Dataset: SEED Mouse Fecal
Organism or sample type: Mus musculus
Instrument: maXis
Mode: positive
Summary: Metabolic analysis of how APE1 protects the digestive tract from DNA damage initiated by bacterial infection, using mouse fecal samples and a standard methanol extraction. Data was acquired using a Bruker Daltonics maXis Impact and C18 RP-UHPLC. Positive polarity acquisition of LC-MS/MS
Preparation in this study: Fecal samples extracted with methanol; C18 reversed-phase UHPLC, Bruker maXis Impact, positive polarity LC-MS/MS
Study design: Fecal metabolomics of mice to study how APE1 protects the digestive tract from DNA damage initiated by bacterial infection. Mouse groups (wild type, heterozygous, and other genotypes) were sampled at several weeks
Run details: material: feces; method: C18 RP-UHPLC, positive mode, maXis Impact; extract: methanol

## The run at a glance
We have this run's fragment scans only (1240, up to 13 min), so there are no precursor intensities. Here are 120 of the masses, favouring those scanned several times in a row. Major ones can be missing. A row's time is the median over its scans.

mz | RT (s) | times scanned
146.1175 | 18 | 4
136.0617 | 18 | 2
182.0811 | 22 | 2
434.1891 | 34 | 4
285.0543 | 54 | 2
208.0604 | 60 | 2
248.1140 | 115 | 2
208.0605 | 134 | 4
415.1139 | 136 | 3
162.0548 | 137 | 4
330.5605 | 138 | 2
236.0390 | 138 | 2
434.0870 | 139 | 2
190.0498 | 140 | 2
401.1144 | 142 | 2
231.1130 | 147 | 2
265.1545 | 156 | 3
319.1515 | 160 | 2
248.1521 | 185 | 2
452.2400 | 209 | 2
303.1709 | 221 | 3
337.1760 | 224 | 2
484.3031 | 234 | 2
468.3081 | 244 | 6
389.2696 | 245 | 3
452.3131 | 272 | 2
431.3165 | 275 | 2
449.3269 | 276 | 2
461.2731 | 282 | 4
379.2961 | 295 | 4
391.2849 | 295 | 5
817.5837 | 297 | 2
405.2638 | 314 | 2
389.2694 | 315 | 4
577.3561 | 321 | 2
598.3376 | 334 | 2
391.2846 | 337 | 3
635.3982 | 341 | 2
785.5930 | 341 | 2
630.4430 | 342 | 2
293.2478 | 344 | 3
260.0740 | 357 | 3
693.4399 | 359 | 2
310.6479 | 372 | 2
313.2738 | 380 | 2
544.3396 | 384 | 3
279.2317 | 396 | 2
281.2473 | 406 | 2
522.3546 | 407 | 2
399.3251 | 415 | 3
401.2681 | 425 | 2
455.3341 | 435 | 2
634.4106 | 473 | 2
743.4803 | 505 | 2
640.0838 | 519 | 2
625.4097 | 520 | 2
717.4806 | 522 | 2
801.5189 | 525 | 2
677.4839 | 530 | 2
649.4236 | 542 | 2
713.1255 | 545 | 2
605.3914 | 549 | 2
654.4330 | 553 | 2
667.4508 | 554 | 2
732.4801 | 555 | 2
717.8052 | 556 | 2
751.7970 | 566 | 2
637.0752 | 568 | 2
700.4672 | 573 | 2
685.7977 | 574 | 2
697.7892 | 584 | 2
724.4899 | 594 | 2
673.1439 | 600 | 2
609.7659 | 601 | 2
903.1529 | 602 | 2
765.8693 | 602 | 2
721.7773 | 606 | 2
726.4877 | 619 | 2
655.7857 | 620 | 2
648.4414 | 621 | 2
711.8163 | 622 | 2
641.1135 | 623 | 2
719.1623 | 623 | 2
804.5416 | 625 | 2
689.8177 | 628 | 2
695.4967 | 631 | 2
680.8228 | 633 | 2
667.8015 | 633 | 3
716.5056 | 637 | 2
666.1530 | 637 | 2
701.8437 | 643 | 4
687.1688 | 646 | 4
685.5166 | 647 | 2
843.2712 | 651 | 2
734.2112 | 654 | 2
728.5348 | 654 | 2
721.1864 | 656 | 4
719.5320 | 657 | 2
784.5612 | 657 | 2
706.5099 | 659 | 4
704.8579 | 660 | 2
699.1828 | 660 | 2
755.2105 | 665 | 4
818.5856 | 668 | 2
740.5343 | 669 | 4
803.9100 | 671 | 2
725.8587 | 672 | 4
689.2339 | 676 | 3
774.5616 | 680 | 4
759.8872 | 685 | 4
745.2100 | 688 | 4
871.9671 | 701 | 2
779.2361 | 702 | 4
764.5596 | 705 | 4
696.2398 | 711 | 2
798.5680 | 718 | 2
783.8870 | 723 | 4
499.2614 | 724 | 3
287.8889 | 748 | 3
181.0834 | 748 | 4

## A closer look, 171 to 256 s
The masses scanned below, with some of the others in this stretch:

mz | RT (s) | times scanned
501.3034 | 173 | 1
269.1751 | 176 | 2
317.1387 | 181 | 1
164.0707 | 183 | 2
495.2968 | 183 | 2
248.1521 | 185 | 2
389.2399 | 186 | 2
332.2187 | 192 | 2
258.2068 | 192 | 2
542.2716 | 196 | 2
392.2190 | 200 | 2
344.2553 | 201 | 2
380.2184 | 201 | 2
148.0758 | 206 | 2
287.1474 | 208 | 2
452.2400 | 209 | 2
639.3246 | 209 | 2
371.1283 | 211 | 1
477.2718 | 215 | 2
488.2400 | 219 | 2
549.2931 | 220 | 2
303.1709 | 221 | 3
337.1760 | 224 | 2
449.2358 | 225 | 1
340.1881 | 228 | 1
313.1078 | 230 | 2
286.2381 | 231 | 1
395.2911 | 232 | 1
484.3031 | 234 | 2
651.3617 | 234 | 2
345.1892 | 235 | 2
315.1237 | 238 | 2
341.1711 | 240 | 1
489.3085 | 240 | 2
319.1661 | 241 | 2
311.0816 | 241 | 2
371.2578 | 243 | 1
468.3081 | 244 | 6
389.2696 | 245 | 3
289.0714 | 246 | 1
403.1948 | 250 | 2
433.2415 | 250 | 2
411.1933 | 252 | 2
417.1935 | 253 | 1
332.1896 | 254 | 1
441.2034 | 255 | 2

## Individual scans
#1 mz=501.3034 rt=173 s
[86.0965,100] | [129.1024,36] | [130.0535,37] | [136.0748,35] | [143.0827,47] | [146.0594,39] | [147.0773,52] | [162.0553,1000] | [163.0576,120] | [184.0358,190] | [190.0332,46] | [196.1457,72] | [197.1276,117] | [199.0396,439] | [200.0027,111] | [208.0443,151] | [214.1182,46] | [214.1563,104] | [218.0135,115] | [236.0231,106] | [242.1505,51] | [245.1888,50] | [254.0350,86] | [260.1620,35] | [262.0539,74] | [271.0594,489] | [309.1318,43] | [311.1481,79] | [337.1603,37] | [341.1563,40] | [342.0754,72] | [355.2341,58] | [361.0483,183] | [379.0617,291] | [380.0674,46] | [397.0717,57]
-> Ion C22H41N6O7+, likely [M+H]+ of C22H40N6O7; structure open. A better scan would help confirm this. (p = 0.90).
Candidates for C22H40N6O7 [M+H]+, with the chance of each: CC(C)CC(NC(=O)C(N)CCC(N)=O)C(=O)NC(CC(C)C)C(=O)NC(CCC(N)=O)C(=O)O (in silico): 0.09; CCC(C)C(NC(=O)C(N)CCC(N)=O)C(=O)NC(CC(C)C)C(=O)NC(CCC(N)=O)C(=O)O (in silico): 0.03; something else: 0.88

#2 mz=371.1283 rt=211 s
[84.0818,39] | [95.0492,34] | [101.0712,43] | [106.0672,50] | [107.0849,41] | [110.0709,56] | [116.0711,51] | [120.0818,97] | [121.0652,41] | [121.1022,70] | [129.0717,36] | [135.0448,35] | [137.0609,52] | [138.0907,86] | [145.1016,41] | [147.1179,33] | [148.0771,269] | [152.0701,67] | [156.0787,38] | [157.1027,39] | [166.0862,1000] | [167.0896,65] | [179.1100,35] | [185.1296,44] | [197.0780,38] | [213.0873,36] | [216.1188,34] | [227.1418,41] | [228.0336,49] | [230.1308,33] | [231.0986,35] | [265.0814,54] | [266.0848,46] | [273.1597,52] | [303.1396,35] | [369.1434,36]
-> Fragments with one fitting formula: 116.0711 C5H10NO2+, 110.0709 C5H8N3+.

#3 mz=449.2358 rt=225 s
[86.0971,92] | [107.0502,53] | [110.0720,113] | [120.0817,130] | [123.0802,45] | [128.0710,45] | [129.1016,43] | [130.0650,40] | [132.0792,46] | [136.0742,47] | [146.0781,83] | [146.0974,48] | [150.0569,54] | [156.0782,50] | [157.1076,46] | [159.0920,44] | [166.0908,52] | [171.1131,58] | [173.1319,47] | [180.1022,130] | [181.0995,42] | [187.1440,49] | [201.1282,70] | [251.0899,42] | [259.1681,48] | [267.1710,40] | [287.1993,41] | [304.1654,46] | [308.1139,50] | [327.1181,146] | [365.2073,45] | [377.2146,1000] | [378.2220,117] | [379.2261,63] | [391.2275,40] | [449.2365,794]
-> Fragments with one fitting formula: 171.1131 C8H15N2O2+, 86.0971 C5H12N+.

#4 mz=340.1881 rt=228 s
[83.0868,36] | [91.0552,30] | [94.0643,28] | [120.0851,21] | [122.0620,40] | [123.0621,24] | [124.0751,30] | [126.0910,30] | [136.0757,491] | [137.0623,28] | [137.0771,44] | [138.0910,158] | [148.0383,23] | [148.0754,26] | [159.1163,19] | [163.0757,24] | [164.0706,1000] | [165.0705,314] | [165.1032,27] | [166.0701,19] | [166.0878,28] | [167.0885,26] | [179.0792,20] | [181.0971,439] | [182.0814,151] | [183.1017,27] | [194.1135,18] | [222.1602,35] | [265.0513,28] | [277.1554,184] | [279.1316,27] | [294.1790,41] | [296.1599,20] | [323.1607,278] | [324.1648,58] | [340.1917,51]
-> Mass differences fit NH3 to 323.1607. Best ion formula, uncertain: C16H26N3O5+. A better scan would help confirm this. (p = 0.61)

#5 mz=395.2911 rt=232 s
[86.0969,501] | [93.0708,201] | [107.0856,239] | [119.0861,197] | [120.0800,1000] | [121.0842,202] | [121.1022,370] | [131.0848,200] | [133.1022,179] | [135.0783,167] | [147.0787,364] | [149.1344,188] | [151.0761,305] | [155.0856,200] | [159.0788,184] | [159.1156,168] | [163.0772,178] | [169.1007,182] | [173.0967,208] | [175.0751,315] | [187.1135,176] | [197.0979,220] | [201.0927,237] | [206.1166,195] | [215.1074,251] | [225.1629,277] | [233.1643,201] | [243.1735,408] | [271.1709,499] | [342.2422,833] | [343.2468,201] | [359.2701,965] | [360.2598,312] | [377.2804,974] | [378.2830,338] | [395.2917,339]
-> Mass differences fit H2O to 377.2804, 2 H2O to 359.2701. Peaks explained: 377.2804 C22H37N2O3+, 120.0800 C8H10N+. Ion C22H39N2O4+, likely [M+H]+ of C22H38N2O4; structure open. (p = 0.82).
Candidates for C22H38N2O4 [M+H]+, with the chance of each: CCCCCC(O)C=CC1C(O)CC(=O)C1CC=CCC(=O)NCCCCN (in silico): 0.10; something else: 0.90

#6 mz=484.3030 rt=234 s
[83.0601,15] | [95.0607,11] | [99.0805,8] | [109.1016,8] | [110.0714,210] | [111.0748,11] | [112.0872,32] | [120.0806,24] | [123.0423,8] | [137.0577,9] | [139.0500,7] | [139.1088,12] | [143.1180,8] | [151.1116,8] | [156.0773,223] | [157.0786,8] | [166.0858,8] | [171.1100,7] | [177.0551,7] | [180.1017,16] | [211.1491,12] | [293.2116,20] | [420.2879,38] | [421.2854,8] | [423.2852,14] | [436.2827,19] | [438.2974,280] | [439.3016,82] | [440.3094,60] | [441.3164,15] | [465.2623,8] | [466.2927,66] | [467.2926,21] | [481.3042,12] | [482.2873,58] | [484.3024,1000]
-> Mass differences fit H2O to 466.2927, CH2O2 to 438.2974, CH2O2 + H2O to 420.2879. Fragments with one fitting formula: 120.0806 C8H10N+, 110.0714 C5H8N3+, 83.0601 C4H7N2+. Possible markers: 110.0714 (histidine immonium). Tentative formulas, best first: C24H42N3O7+, score 0.25. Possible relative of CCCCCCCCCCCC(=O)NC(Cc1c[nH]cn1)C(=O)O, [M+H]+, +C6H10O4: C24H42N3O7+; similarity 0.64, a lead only.

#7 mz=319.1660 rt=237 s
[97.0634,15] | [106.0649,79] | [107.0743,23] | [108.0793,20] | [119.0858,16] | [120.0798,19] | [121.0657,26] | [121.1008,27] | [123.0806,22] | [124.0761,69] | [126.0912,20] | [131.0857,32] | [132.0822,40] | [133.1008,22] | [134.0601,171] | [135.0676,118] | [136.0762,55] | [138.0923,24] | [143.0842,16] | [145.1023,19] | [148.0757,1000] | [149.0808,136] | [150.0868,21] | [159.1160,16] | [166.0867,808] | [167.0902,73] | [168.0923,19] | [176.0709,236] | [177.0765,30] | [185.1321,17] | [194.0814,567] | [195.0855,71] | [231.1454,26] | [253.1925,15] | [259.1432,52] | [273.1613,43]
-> Peaks explained: 194.0814 C10H12NO3+, 166.0867 C9H12NO2+, 148.0757 C9H10NO+. Ion C17H23N2O4+, likely [M+H]+ of C17H22N2O4; structure open. (p = 0.87)

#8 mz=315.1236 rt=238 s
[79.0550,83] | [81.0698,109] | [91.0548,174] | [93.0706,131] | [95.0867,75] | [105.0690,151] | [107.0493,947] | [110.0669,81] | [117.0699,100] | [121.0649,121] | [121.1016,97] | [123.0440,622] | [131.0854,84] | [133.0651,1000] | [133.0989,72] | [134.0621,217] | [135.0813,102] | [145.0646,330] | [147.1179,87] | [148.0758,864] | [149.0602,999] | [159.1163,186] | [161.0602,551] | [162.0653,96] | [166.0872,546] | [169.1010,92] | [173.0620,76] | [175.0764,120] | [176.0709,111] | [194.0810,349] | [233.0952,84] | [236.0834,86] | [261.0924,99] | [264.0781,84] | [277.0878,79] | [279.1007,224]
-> Fragments: 161.0602 C10H9O2+, 149.0602 C9H9O2+, 145.0646 C10H9O+, 133.0651 C9H9O+, 123.0440 C7H7O2+, 107.0493 C7H7O+. [M+H]+ of C18H18O5; a weak lead is 5-Hydroxyenterolactone, O=C1OCC(Cc2cccc(O)c2)C1Cc1cc(O)cc(O)c1 or something close to it. (p = 0.51).
Candidates for C18H18O5 [M+H]+, with the chance of each: 5-Hydroxyenterolactone, O=C1OCC(Cc2cccc(O)c2)C1Cc1cc(O)cc(O)c1: 0.15; 4-Hydroxyenterolactone, O=C1OCC(Cc2cccc(O)c2)C1Cc1ccc(O)c(O)c1: 0.05; 7-Hydroxyenterolactone, O=C1OCC(Cc2cccc(O)c2)C1C(O)c1cccc(O)c1: 0.05; 2-Hydroxyenterolactone, O=C1OCC(Cc2cccc(O)c2)C1Cc1cccc(O)c1O: 0.05; 6'-Hydroxyenterolactone, O=C1OCC(Cc2cc(O)ccc2O)C1Cc1cccc(O)c1: 0.04; something else: 0.66

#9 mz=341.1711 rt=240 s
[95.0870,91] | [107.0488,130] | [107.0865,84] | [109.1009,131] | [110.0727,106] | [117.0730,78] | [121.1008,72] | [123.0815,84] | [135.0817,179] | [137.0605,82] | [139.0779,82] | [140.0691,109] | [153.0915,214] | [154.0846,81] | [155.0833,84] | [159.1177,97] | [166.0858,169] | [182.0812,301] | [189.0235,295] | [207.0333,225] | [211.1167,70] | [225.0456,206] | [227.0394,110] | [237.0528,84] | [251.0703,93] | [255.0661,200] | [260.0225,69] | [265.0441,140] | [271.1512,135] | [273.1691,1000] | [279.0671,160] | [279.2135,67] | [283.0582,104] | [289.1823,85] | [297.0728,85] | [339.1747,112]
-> Ion C16H25N2O6+, likely [M+H]+ of C16H24N2O6; structure open. (p = 0.91) Likely class: Carboxylic acids and derivatives. A better scan would help confirm this.

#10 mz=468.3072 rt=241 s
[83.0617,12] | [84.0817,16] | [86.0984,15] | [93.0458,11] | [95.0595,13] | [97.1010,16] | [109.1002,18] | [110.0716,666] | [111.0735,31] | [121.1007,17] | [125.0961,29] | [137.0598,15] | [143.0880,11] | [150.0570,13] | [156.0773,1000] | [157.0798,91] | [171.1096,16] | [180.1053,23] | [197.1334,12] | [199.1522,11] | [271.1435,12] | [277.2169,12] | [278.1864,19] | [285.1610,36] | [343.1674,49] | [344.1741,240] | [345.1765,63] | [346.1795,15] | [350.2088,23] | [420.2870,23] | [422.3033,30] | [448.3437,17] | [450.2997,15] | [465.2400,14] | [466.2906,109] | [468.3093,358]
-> Assigned ions: 156.0773 C6H10N3O2+, 110.0716 C5H8N3+. Best ion formula, uncertain: C24H42N3O6+. (p = 0.64)

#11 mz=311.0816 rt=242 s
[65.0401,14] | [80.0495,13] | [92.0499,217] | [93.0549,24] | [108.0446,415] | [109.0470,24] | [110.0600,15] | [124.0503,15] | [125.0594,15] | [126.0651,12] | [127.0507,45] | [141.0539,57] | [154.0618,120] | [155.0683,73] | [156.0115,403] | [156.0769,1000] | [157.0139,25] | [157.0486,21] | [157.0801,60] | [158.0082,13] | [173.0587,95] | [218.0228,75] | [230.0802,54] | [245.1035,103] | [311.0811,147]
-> Fragments: 156.0769 C6H10N3O2+, 108.0446 C6H6NO+. [M+H]+ of C12H14N4O4S, probably Sulfadimethoxine, COc1cc(NS(=O)(=O)c2ccc(N)cc2)nc(OC)n1. (p = 0.79). Likely class: Benzene and substituted derivatives.
Candidates for C12H14N4O4S [M+H]+, with the chance of each: Sulfadimethoxine, COc1cc(NS(=O)(=O)c2ccc(N)cc2)nc(OC)n1: 0.79; sulphamoprine, COc1cc(OC)nc(NS(=O)(=O)c2ccc(N)cc2)n1: 0.09; Sulfadoxine, COc1ncnc(NS(=O)(=O)c2ccc(N)cc2)c1OC: 0.05; something else: 0.07

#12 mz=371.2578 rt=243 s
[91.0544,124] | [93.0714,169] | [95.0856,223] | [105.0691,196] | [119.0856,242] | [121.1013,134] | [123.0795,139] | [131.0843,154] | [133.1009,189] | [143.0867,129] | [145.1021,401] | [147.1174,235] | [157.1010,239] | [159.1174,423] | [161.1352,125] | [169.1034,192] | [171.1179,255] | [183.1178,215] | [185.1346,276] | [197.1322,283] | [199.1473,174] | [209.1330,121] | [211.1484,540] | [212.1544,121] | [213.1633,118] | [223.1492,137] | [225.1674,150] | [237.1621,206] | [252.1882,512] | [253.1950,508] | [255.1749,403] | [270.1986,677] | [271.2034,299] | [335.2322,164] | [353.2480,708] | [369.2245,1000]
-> Mass differences fit H2O to 353.2480. Fragment formulas: 353.2480 C24H33O2+, 253.1950 C19H25+, 211.1484 C16H19+. The ion is C24H35O3+. (p = 0.99) Likely class: Steroids and steroid derivatives.

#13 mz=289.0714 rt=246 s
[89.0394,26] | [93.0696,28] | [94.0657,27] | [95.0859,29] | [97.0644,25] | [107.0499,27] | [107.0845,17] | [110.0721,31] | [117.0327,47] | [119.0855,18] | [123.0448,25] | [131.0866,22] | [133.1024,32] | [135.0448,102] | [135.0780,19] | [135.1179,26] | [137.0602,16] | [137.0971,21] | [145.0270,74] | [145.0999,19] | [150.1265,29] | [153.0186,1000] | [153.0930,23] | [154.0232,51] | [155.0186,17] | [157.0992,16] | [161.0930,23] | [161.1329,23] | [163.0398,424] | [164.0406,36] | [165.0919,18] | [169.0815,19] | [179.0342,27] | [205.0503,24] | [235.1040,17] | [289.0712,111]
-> Likely Eriodictyol, O=C1CC(c2ccc(O)c(O)c2)Oc2cc(O)cc(O)c21 or a close isomer (C15H12O6, [M+H]+). (p = 0.84). Likely class: Linear 1,3-diarylpropanoids.
Candidates for C15H12O6 [M+H]+, with the chance of each: Eriodictyol, O=C1CC(c2ccc(O)c(O)c2)Oc2cc(O)cc(O)c21: 0.44; 2',3,4,4',6'-pentahydroxychalcone, O=C(C=Cc1ccc(O)c(O)c1)c1c(O)cc(O)cc1O: 0.22; something else: 0.34

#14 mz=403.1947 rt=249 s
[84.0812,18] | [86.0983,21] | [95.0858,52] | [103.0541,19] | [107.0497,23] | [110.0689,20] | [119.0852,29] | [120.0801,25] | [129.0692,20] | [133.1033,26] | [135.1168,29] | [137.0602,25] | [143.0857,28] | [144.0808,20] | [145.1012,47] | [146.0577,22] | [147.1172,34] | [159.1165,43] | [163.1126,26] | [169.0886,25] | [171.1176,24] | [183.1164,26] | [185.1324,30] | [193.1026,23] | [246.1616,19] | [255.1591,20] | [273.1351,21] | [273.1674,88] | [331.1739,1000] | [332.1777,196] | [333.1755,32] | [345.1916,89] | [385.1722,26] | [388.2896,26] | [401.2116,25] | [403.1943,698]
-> Peaks explained: 345.1916 C17H29O7+, 273.1674 C12H26NaO5+, 95.0858 C7H11+. Ion C17H32NaO9+, likely [M+Na]+ of C17H32O9; structure open. (p = 0.79).
Candidates for C17H32O9 [M+Na]+, with the chance of each: C=CCOCCOCCOCCOCCOCCOCCOCC(=O)O: 0.21; C=COCCOCCOCCOCCOCCOCCOCCC(=O)O: 0.13; C=CC(=O)OCCOCCOCCOCCOCCOCCOCCO: 0.04; something else: 0.62

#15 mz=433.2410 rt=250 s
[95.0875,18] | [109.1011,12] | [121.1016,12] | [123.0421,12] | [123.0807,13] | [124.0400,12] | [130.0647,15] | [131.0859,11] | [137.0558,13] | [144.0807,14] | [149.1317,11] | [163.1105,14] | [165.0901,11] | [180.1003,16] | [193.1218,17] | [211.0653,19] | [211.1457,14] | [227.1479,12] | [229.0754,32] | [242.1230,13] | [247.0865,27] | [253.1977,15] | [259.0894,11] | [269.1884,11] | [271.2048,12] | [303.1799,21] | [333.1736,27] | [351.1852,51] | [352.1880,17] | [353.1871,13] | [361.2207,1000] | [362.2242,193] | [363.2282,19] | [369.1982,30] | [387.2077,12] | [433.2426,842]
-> Ion C19H38NaO9+, likely [M+Na]+ of C19H38O9; structure open. (p = 0.70).
Candidates for C19H38O9 [M+Na]+, with the chance of each: CCCCOCCOCCOCCOCCOCCOCCOCCC(=O)O: 0.23; something else: 0.77

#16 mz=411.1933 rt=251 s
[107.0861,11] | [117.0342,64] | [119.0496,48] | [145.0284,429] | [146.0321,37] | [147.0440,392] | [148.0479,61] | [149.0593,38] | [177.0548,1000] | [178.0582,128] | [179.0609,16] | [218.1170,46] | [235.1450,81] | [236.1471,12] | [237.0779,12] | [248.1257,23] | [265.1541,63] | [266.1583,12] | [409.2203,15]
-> Fragments: 177.0548 C10H9O3+, 147.0440 C9H7O2+, 145.0284 C9H5O2+. [M+H]+ of C23H26N2O5, probably COc1cc(C=CC(=O)NCCCCNC(=O)C=Cc2ccc(O)cc2)ccc1O. (p = 0.72).
Candidates for C23H26N2O5 [M+H]+, with the chance of each: COc1cc(C=CC(=O)NCCCCNC(=O)C=Cc2ccc(O)cc2)ccc1O: 0.72; Coumaroyl feruloylputrescine, COc1cc(C=CC(=O)N(CCCCN)C(=O)C=Cc2ccc(O)cc2)ccc1O: 0.04; something else: 0.24

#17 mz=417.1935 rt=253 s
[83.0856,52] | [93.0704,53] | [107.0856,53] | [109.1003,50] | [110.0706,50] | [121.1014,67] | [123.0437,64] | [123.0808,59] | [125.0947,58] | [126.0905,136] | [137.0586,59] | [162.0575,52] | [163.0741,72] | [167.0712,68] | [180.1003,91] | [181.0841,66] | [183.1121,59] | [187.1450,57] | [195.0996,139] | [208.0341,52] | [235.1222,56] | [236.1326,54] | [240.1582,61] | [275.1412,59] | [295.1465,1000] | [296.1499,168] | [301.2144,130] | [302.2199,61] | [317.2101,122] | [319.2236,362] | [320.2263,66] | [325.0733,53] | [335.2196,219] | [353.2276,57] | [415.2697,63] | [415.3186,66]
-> Fragments with one fitting formula: 123.0808 C8H11O+, 121.1014 C9H13+, 107.0856 C8H11+, 93.0704 C7H9+, 83.0856 C6H11+.

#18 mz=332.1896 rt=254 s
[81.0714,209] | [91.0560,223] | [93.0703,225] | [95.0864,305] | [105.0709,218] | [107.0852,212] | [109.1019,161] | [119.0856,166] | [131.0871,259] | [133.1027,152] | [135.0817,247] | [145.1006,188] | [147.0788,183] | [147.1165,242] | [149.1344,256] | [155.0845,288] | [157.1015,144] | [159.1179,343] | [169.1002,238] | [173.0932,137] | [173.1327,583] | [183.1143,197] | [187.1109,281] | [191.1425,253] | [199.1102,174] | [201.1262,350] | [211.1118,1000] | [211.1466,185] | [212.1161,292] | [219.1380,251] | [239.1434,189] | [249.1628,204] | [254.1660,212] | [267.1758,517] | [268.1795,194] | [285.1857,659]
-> Best ion formula, uncertain: C16H30NO4S+. A better scan would help confirm this.

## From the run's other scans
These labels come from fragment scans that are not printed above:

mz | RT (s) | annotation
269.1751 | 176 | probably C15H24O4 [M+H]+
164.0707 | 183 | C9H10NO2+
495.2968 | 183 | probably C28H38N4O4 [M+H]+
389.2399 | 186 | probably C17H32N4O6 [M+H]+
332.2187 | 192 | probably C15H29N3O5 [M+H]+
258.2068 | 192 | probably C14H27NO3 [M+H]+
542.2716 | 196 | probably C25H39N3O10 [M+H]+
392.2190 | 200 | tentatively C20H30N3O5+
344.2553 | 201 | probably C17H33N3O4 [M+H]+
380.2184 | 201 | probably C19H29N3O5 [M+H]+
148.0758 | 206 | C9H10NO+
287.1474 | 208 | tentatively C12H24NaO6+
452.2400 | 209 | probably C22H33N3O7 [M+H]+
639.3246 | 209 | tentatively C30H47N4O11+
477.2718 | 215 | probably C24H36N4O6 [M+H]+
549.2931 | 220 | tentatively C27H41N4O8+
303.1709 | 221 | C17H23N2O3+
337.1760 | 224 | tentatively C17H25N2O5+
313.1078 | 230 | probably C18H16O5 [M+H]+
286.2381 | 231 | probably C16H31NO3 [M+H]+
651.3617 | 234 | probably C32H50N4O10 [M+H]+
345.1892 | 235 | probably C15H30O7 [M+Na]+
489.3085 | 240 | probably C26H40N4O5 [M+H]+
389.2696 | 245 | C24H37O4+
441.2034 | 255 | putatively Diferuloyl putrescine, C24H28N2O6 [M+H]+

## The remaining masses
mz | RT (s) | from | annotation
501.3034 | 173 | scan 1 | probably C22H40N6O7 [M+H]+
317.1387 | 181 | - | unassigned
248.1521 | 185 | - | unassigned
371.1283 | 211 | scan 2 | unassigned
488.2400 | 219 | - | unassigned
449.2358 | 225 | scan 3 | unassigned
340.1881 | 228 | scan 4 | tentatively C16H26N3O5+
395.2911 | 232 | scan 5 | probably C22H38N2O4 [M+H]+
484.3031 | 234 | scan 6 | unassigned
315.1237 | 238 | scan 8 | tentatively 5-Hydroxyenterolactone or an isomer, C18H18O5 [M+H]+
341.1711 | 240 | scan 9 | probably C16H24N2O6 [M+H]+
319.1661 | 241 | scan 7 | probably C17H22N2O4 [M+H]+
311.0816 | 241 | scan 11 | likely Sulfadimethoxine, C12H14N4O4S [M+H]+, often an added standard
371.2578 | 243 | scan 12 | C24H35O3+
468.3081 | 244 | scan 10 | tentatively C24H42N3O6+
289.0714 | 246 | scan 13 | likely Eriodictyol or an isomer, C15H12O6 [M+H]+
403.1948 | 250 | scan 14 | probably C17H32O9 [M+Na]+
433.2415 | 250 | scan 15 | probably C19H38O9 [M+Na]+
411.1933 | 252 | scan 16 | likely COc1cc(C=CC(=O)NCCCCNC(=O)C=Cc2ccc(O)cc2)ccc1O, C23H26N2O5 [M+H]+
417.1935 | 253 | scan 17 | unassigned
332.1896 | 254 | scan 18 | tentatively C16H30NO4S+